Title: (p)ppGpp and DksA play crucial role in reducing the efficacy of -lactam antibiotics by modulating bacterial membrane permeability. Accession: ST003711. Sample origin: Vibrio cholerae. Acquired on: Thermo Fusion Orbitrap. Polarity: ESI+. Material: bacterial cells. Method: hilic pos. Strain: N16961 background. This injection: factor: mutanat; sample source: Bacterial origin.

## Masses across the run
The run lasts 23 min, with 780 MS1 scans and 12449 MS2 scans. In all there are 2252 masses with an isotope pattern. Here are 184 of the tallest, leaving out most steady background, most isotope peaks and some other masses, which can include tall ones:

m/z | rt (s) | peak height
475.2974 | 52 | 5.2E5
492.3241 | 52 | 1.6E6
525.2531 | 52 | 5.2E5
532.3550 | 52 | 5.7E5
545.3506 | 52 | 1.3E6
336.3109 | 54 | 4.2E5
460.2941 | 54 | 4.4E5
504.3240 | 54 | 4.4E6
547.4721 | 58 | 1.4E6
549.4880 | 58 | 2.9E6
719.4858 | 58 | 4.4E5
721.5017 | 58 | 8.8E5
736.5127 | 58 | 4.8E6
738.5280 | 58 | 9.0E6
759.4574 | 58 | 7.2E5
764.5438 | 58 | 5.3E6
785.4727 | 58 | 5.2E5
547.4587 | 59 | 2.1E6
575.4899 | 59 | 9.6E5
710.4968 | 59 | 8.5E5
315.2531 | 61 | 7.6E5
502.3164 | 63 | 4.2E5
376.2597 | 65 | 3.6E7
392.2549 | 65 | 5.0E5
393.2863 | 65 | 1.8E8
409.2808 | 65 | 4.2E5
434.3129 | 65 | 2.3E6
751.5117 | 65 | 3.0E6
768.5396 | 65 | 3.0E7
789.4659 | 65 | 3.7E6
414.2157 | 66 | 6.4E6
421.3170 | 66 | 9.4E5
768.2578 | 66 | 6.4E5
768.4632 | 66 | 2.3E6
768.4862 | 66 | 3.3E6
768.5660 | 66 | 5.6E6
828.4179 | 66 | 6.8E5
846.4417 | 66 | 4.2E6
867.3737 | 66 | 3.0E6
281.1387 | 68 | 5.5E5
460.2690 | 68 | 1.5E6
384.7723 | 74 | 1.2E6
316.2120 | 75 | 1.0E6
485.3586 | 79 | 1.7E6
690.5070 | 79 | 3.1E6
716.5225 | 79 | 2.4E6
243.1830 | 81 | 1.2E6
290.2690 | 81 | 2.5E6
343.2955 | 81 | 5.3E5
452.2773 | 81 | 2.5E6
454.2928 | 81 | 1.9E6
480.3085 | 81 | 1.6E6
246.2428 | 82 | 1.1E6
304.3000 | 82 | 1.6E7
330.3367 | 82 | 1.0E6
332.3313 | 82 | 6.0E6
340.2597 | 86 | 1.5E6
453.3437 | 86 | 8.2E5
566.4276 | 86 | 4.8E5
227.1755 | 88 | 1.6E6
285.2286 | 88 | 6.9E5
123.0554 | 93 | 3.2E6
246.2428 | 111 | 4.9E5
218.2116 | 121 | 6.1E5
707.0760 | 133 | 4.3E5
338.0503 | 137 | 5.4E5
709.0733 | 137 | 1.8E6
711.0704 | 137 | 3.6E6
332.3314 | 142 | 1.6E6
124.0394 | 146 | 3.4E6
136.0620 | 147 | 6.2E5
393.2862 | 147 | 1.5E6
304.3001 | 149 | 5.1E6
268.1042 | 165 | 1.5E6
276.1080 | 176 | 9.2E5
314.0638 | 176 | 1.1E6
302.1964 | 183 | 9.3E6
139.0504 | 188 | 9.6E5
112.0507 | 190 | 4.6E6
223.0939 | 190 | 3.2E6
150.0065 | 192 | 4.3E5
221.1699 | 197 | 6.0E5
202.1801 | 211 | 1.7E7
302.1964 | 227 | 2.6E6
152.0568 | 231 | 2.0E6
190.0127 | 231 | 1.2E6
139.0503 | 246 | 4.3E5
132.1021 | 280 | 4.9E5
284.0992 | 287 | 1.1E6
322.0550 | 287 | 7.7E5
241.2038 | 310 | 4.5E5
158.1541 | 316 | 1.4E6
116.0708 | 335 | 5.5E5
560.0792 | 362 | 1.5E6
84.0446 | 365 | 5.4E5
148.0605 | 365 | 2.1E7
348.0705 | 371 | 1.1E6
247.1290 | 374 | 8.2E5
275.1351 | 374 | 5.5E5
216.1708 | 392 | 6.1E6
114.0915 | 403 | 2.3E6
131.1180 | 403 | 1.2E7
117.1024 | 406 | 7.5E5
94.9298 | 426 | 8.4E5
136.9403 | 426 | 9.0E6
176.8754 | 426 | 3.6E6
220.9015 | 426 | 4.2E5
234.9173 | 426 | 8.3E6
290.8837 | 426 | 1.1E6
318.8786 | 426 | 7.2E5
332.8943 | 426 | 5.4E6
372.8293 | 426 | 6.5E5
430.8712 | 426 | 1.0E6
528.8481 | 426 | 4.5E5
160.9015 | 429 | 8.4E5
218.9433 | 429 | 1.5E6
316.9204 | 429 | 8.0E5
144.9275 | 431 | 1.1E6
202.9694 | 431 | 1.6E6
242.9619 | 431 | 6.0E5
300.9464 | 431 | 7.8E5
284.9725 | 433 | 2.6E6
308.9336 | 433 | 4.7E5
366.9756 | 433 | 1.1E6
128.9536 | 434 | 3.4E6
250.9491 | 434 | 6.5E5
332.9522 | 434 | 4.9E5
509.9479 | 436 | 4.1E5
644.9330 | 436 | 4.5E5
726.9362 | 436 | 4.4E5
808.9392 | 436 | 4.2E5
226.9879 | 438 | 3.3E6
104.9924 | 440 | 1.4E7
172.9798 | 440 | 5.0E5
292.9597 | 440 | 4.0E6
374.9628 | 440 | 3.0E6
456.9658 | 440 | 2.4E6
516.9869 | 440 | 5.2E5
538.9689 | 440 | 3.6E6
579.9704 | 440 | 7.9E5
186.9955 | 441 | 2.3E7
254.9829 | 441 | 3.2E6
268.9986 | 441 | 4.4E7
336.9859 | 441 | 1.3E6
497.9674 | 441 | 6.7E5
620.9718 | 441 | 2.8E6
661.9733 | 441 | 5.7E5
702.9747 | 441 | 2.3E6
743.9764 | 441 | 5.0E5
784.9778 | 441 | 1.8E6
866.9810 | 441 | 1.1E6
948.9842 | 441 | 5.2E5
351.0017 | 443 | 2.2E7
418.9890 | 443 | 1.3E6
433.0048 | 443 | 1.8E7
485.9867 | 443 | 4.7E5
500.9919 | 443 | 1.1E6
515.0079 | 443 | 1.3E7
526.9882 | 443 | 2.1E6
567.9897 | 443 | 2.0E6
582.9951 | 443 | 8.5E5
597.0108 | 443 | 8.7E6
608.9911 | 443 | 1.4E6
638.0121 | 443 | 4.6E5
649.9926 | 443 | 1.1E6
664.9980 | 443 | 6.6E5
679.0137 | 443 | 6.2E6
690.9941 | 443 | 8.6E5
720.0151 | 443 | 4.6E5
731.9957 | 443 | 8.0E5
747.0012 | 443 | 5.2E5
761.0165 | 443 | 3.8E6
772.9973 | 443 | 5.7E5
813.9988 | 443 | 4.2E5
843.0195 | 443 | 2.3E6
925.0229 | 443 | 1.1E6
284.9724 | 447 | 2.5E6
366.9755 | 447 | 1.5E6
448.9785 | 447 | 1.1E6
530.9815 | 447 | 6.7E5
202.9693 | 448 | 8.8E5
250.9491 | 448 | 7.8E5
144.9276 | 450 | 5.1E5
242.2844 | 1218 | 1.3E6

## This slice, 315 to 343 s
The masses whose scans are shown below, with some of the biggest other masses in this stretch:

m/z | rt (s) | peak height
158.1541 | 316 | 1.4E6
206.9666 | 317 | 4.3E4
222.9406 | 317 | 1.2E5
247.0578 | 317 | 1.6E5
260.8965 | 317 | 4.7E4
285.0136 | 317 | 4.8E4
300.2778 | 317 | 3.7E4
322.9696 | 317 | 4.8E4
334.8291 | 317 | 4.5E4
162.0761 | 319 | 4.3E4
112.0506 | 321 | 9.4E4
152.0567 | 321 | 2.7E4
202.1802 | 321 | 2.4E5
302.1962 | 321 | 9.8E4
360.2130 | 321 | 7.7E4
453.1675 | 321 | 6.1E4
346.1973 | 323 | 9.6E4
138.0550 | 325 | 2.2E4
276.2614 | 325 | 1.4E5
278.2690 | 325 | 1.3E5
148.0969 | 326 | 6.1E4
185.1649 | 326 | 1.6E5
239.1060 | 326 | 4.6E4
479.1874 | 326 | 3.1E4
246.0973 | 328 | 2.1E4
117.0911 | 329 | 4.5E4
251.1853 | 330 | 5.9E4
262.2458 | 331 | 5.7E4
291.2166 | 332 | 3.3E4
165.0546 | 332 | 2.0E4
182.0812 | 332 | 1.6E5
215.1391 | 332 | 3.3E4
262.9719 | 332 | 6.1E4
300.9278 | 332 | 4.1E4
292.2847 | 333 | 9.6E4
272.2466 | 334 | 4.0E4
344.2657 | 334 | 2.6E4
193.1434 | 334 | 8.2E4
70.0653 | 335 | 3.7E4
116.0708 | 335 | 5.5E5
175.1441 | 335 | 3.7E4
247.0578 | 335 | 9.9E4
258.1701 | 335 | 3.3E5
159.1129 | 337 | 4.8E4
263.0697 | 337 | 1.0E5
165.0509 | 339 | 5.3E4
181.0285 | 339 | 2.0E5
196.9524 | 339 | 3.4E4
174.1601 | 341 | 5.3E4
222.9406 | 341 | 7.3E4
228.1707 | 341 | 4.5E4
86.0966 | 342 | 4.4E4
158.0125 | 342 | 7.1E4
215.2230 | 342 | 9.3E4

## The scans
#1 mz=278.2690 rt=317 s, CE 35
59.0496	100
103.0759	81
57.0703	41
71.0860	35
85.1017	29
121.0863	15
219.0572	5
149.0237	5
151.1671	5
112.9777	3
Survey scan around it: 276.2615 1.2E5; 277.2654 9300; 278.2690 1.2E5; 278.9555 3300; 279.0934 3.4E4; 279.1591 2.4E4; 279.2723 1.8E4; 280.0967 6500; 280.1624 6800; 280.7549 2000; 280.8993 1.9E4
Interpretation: Tentatively 1-[2-(2-methoxyethoxy)ethoxy]decane, CCCCCCCCCCOCCOCCOC or a related isomer (C15H32O3, [M+NH4]+). Confidence 0.52. Likely class: Organooxygen compounds.
Peaks:
- m/z 57.0703 C4H9+
- m/z 59.0496 C3H7O+
- m/z 71.0860 C5H11+
- m/z 85.1017 C6H13+
- m/z 103.0759 C5H11O2+
- m/z 121.0863 C5H13O3+

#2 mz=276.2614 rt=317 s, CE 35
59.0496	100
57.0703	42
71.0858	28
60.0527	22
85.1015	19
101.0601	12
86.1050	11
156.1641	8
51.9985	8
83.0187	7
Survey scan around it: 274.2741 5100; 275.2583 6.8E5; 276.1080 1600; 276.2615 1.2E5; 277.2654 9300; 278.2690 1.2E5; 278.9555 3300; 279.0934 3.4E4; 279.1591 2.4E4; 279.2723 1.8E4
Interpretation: Likely formula C16H34O3 ([M+H]+, ion C16H35O3+). What was isolated is the M+1 isotope of that ion. Confidence 0.89.

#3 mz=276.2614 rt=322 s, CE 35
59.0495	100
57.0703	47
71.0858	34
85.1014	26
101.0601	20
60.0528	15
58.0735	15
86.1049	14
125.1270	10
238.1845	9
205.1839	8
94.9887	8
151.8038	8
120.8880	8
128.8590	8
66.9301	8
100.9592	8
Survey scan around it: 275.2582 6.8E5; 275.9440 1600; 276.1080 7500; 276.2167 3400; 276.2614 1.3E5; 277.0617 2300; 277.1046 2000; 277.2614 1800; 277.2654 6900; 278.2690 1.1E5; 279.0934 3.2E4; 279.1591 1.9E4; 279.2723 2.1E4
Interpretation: Likely formula C16H34O3 ([M+H]+, ion C16H35O3+). What was isolated is the M+1 isotope of that ion. Confidence 0.91.

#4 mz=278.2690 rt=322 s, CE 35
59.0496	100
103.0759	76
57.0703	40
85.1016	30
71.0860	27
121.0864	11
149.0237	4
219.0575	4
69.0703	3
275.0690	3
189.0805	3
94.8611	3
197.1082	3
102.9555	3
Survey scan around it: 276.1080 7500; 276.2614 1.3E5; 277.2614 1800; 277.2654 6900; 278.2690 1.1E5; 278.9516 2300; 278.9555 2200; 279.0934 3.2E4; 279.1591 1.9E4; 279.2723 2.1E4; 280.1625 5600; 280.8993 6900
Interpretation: Tentatively 1-[2-(2-methoxyethoxy)ethoxy]decane, CCCCCCCCCCOCCOCCOC or a related isomer (C15H32O3, [M+NH4]+). Confidence 0.52. Likely class: Organooxygen compounds.
Peaks:
- m/z 57.0703 C4H9+
- m/z 59.0496 C3H7O+
- m/z 71.0860 C5H11+
- m/z 85.1016 C6H13+
- m/z 103.0759 C5H11O2+
- m/z 121.0864 C5H13O3+

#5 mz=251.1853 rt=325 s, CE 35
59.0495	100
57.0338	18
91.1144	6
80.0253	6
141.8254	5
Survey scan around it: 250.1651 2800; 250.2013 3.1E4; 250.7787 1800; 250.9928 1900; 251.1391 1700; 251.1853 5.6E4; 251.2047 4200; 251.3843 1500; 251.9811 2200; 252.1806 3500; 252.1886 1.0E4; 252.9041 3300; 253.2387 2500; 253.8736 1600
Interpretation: [M+H]+ of C12H26O5; best candidate, uncertain: Tetrapropylene glycol, CC(O)COC(C)COC(C)COC(C)CO. Confidence 0.56. Likely class: Organooxygen compounds.
Peaks:
- m/z 57.0338 C3H5O+
- m/z 59.0495 C3H7O+
Chance of each structure for C12H26O5 [M+H]+:
- Tetrapropylene glycol, CC(O)COC(C)COC(C)COC(C)CO 56%
- CC(O)COC(C)COCC(C)OCC(C)O 9%
- CCC(O)OC(C)COCC(C)OC(O)CC 5%
- other 30%

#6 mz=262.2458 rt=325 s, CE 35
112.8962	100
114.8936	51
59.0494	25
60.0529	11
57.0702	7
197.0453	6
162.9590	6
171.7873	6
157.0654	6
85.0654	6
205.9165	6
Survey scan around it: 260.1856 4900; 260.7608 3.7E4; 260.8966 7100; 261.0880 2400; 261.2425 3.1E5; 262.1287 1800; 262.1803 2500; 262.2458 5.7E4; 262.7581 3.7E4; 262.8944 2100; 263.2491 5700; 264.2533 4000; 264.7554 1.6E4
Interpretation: Composition C15H33O3+; not identified further. What was isolated is the M+1 isotope of that ion.

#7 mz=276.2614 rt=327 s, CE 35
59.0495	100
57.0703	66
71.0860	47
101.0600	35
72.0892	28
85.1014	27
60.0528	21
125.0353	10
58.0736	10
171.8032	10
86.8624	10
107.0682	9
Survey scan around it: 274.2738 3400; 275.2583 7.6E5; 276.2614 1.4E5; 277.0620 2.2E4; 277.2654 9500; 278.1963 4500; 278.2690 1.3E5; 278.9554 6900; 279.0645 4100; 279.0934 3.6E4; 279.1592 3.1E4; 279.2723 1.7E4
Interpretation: Likely formula C16H34O3 ([M+H]+, ion C16H35O3+). What was isolated is the M+1 isotope of that ion. Confidence 0.91.

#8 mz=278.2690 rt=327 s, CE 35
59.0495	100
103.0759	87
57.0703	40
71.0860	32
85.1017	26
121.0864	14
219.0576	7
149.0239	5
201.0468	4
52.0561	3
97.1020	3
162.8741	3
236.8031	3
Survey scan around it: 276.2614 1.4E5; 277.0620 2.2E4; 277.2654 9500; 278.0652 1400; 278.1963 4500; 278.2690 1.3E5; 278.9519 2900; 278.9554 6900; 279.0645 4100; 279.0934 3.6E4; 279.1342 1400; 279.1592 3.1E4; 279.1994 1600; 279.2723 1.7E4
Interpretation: Tentatively 1-[2-(2-methoxyethoxy)ethoxy]decane, CCCCCCCCCCOCCOCCOC or a related isomer (C15H32O3, [M+NH4]+). Confidence 0.52. Likely class: Organooxygen compounds.
Peaks:
- m/z 57.0703 C4H9+
- m/z 59.0495 C3H7O+
- m/z 71.0860 C5H11+
- m/z 85.1017 C6H13+
- m/z 103.0759 C5H11O2+
- m/z 121.0864 C5H13O3+

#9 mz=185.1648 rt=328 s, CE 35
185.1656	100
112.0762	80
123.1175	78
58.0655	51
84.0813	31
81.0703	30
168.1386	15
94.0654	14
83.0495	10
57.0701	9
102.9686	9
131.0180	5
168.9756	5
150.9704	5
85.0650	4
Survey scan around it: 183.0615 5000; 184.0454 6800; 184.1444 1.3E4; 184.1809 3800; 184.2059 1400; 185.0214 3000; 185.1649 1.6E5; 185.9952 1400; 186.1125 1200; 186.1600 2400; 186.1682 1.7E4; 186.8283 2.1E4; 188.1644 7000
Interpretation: Composition C10H21N2O+; not identified further. Confidence 1.00.
Peaks:
- m/z 57.0701 C4H9+
- m/z 58.0655 C3H8N+
- m/z 81.0703 C6H9+
- m/z 83.0495 C5H7O+
- m/z 84.0813 C5H10N+
- m/z 85.0650 C5H9O+
- m/z 94.0654 C6H8N+
- m/z 112.0762 C6H10NO+
- m/z 123.1175 C9H15+
- m/z 168.1386 C10H18NO+
- m/z 185.1656 C10H21N2O+ (precursor)

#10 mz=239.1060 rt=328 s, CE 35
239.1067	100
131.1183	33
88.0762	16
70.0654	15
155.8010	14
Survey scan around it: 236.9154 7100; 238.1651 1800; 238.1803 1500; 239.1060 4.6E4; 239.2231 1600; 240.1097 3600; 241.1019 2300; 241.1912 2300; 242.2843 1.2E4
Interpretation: [M+H]+ of C8H18N2O4S: 4-(2-Hydroxyethyl)-1-piperazineethanesulfonic acid, O=S(=O)(O)CCN1CCN(CCO)CC1. Confidence 0.96. Likely class: Diazinanes.
Peaks:
- m/z 70.0654 C4H8N+
- m/z 88.0762 C4H10NO+
- m/z 131.1183 C6H15N2O+ (*N1CCN(CCO)CC1)
- m/z 239.1067 C8H19N2O4S+ (precursor)
Chance of each structure for C8H18N2O4S [M+H]+:
- 4-(2-Hydroxyethyl)-1-piperazineethanesulfonic acid, O=S(=O)(O)CCN1CCN(CCO)CC1 96%
- other 4%

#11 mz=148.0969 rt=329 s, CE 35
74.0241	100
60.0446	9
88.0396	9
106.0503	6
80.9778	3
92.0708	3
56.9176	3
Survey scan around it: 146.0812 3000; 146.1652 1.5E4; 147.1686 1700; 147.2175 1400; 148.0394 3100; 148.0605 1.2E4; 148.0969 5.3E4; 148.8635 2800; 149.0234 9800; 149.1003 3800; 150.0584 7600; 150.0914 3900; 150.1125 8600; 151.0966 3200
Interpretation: Composition C6H14NO3+; not identified further. Confidence 1.00. Likely class: Carboxylic acids and derivatives.
Peaks:
- m/z 60.0446 C2H6NO+
- m/z 74.0241 C2H4NO2+
- m/z 88.0396 C3H6NO2+
- m/z 106.0503 C3H8NO3+

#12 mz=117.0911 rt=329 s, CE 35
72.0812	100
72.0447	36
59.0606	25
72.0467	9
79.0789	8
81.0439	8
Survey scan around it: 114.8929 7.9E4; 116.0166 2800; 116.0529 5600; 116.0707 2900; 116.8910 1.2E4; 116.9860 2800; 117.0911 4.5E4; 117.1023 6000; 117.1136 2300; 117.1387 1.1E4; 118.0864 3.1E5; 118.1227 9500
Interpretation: Ion formula probably C6H13O2+. Possibly formed in the source. Much of the strong signal is not assigned to this ion.

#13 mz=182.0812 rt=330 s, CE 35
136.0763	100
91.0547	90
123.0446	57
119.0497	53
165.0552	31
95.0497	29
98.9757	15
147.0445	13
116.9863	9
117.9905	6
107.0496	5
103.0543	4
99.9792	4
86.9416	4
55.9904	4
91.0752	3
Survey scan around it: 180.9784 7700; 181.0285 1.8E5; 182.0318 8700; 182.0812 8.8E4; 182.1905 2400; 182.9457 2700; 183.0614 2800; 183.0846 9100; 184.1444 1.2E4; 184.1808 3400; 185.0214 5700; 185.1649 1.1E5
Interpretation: Tyrosine, C9H11NO3, [M+H]+, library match (level 2). SMILES C(N)(Cc1ccc(O)cc1)C(=O)O. Class: Organic acids and derivatives / Carboxylic acids and derivatives.
Peaks:
- m/z 91.0547 C7H7+
- m/z 95.0497 C6H7O+
- m/z 103.0543 C8H7+
- m/z 107.0496 C7H7O+
- m/z 119.0497 C8H7O+
- m/z 123.0446 C7H7O2+
- m/z 136.0763 C8H10NO+
- m/z 147.0445 C9H7O2+
- m/z 165.0552 C9H9O3+

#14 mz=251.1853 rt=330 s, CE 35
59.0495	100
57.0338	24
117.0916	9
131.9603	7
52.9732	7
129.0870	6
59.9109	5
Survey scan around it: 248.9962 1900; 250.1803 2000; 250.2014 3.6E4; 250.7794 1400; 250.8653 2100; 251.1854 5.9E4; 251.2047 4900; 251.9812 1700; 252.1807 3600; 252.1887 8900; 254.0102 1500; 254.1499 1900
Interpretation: Tentatively Tetrapropylene glycol, CC(O)COC(C)COC(C)COC(C)CO or a related isomer (C12H26O5, [M+H]+). Confidence 0.51. Likely class: Organooxygen compounds.
Peaks:
- m/z 57.0338 C3H5O+
- m/z 59.0495 C3H7O+
- m/z 117.0916 C6H13O2+
Chance of each structure for C12H26O5 [M+H]+:
- Tetrapropylene glycol, CC(O)COC(C)COC(C)COC(C)CO 38%
- CC(O)COCC(C)OC(C)COCC(C)O 7%
- 1-[2-[2-(2-hydroxypropoxy)propoxy]propoxy]propan-2-ol, CC(O)COCC(C)OCC(C)OCC(C)O 6%
- 3-[3-[3-(3-hydroxypropoxy)propoxy]propoxy]propan-1-ol, OCCCOCCCOCCCOCCCO 4%
- other 45%

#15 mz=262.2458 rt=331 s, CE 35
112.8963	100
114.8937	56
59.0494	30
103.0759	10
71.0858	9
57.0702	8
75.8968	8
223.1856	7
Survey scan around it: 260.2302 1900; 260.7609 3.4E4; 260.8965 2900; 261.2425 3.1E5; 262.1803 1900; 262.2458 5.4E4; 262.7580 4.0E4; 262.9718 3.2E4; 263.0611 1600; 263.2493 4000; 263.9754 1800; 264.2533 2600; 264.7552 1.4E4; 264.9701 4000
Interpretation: Composition C15H33O3+; not identified further. What was isolated is the M+1 isotope of that ion. The spectrum may be mixed.

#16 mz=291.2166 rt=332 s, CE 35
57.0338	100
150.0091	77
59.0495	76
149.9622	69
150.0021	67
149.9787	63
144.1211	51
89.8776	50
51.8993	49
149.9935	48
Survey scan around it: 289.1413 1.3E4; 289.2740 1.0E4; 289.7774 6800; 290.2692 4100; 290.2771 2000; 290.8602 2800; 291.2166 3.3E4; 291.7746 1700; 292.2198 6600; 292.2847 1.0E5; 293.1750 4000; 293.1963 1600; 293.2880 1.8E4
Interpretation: Ion formula probably C15H31O5+. A better scan would help confirm this. Much of the strong signal is not assigned to this ion.

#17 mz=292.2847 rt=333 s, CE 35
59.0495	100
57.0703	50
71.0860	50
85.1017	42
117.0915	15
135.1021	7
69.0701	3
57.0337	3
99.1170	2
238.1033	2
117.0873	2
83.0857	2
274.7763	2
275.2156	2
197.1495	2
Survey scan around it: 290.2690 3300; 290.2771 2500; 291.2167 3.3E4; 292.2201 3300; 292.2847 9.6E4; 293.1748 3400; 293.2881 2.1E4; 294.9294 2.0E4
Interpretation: Likely formula C16H34O3 ([M+NH4]+, ion C16H38NO3+). Confidence 0.95.
Peaks:
- m/z 57.0703 C4H9+
- m/z 59.0495 C3H7O+
- m/z 71.0860 C5H11+
- m/z 85.1017 C6H13+
- m/z 117.0915 C6H13O2+
- m/z 135.1021 C6H15O3+

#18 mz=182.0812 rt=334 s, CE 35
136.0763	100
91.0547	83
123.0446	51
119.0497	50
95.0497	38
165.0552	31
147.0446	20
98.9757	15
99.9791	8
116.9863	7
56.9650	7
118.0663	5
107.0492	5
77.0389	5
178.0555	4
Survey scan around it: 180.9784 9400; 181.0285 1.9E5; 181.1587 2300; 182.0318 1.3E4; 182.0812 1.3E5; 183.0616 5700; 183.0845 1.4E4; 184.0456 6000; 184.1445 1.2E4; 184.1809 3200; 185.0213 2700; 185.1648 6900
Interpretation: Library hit: Tyrosine; C9H11NO3; [M+H]+; NC(Cc1ccc(O)cc1)C(=O)O. Belongs to Organic acids and derivatives / Carboxylic acids and derivatives.
Peaks:
- m/z 91.0547 C7H7+
- m/z 95.0497 C6H7O+
- m/z 107.0492 C7H7O+
- m/z 118.0663 C8H8N+
- m/z 119.0497 C8H7O+
- m/z 123.0446 C7H7O2+
- m/z 136.0763 C8H10NO+
- m/z 147.0446 C9H7O2+
- m/z 165.0552 C9H9O3+

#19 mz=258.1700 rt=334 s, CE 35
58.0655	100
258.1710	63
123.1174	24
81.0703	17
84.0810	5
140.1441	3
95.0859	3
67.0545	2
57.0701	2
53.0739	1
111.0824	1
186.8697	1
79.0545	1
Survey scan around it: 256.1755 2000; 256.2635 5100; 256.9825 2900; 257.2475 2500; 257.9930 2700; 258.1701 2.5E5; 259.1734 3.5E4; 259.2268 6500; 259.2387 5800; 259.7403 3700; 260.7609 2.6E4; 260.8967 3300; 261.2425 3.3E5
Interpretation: Composition C13H24NO4+; not identified further. Confidence 1.00.
Peaks:
- m/z 58.0655 C3H8N+
- m/z 81.0703 C6H9+
- m/z 84.0810 C5H10N+
- m/z 123.1174 C9H15+
- m/z 258.1710 C13H24NO4+ (precursor)

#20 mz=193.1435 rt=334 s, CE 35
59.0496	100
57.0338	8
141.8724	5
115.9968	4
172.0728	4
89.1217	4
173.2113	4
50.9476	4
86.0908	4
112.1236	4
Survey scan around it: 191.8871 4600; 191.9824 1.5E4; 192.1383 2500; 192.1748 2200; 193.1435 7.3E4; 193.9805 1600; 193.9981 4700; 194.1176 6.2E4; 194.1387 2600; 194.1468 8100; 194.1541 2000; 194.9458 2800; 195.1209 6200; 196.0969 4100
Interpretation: Composition C9H21O4+; not identified further. Confidence 0.91.
Peaks:
- m/z 57.0338 C3H5O+
- m/z 59.0496 C3H7O+
Chance of each structure for C9H20O4 [M+H]+:
- 2-[2-(2-hydroxypropoxy)propoxy]propan-1-ol, CC(O)COC(C)COC(C)CO 20%
- CC(CO)OCCCOCCCO (in silico) 4%
- other 76%

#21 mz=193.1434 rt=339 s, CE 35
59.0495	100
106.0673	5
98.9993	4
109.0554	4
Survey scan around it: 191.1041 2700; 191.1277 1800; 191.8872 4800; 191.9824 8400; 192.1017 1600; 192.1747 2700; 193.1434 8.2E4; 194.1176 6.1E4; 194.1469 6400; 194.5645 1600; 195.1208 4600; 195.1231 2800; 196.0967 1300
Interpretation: Composition C9H21O4+; not identified further. Confidence 0.97.
Peaks:
- m/z 59.0495 C3H7O+

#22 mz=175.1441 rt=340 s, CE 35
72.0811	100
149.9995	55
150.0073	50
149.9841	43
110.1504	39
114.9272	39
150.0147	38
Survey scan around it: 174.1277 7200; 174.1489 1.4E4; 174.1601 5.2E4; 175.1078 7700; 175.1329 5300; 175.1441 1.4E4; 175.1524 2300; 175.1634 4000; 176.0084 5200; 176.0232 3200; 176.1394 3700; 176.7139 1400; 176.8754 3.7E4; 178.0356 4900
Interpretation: Composition C8H19N2O2+; not identified further. Much of the strong signal is not assigned to this ion. The spectrum may be mixed.

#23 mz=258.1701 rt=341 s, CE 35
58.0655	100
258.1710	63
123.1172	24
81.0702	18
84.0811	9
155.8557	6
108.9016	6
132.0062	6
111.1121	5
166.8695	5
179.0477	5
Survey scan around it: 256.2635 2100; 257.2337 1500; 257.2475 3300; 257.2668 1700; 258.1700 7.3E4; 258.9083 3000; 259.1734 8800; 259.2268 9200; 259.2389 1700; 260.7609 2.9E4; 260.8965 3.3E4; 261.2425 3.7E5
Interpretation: Likely formula C13H23NO4 ([M+H]+, ion C13H24NO4+). Confidence 0.98.
Peaks:
- m/z 58.0655 C3H8N+
- m/z 81.0702 C6H9+
- m/z 84.0811 C5H10N+
- m/z 123.1172 C9H15+
- m/z 258.1710 C13H24NO4+ (precursor)
Chance of each structure for C13H23NO4 [M+H]+:
- 4-oxo-4-(2,2,6,6-tetramethylpiperidin-4-yl)oxybutanoic acid, CC1(C)CC(OC(=O)CCC(=O)O)CC(C)(C)N1 22%
- COC(=O)CC(=O)OC1CC(C)(C)NC(C)(C)C1 7%
- other 71%

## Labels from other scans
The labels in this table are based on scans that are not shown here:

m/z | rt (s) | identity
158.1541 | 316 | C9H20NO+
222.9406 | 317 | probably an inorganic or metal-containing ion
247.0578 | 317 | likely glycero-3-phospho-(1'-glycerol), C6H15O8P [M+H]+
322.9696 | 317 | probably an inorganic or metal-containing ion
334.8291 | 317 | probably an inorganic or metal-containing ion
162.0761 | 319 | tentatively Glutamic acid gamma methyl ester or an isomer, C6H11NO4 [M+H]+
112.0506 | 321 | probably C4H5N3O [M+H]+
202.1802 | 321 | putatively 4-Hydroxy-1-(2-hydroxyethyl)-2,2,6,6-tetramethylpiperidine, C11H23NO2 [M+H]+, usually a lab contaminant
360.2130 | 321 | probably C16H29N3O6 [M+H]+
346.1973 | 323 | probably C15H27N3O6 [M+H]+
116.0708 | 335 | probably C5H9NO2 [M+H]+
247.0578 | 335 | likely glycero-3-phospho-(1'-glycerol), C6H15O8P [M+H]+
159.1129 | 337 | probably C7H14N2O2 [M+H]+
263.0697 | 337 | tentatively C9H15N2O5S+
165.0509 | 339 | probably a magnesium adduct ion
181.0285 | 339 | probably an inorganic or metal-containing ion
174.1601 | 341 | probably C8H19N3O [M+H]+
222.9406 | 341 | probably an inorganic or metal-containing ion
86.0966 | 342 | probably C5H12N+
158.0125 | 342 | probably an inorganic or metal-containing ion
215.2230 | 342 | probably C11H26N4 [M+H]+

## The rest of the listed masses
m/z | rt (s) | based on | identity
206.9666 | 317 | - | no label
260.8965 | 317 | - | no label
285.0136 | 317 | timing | probably [M+K]+ of the molecule that gives 247.0578 (likely glycero-3-phospho-(1'-glycerol))
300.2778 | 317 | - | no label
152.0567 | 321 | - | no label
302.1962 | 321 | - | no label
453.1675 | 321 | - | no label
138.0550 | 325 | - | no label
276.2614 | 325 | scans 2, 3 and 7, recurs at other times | perhaps an isotope peak of C16H35O3+ (perhaps background, or a peak's tail)
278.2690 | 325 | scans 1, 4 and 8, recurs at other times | tentatively 1-[2-(2-methoxyethoxy)ethoxy]decane or an isomer, C15H32O3 [M+NH4]+, usually a lab contaminant (perhaps background, or a peak's tail)
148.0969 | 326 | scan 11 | C6H14NO3+
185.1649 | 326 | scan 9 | C10H21N2O+
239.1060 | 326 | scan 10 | 4-(2-Hydroxyethyl)-1-piperazineethanesulfonic acid, C8H18N2O4S [M+H]+, usually a lab contaminant
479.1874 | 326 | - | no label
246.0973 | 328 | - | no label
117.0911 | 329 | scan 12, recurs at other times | tentatively C6H13O2+ (the spectrum may be mixed) (perhaps background, or a peak's tail)
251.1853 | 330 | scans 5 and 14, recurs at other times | tentatively Tetrapropylene glycol, C12H26O5 [M+H]+, usually a lab contaminant (perhaps background, or a peak's tail)
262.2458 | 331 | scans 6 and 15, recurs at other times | perhaps an isotope peak of C15H33O3+ (perhaps background, or a peak's tail)
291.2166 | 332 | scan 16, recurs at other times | tentatively C15H31O5+ (the spectrum may be mixed) (perhaps background, or a peak's tail)
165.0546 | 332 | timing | probably [M+H-NH3]+ of the molecule that gives 182.0812 (putatively Tyrosine)
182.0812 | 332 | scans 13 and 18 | putatively Tyrosine, C9H11NO3 [M+H]+
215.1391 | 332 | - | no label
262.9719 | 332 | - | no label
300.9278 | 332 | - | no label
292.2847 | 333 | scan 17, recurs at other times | probably C16H34O3 [M+NH4]+ (perhaps background, or a peak's tail)
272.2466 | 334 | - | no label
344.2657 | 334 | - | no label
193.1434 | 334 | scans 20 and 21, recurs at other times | C9H21O4+ (perhaps background, or a peak's tail)
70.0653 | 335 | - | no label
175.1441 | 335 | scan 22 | probably C8H19N2O2+ (the spectrum may be mixed)
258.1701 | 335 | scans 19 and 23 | probably C13H23NO4 [M+H]+
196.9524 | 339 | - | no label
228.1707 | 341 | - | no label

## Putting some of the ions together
- At 317 s, 2 masses probably come from one molecule, likely glycero-3-phospho-(1'-glycerol) (C6H15O8P): 247.0578 [M+H]+ and 285.0136 [M+K]+.
- At 332 s, 2 masses probably come from one molecule, putatively Tyrosine (C9H11NO3): 182.0812 [M+H]+ and 165.0546 [M+H-NH3]+.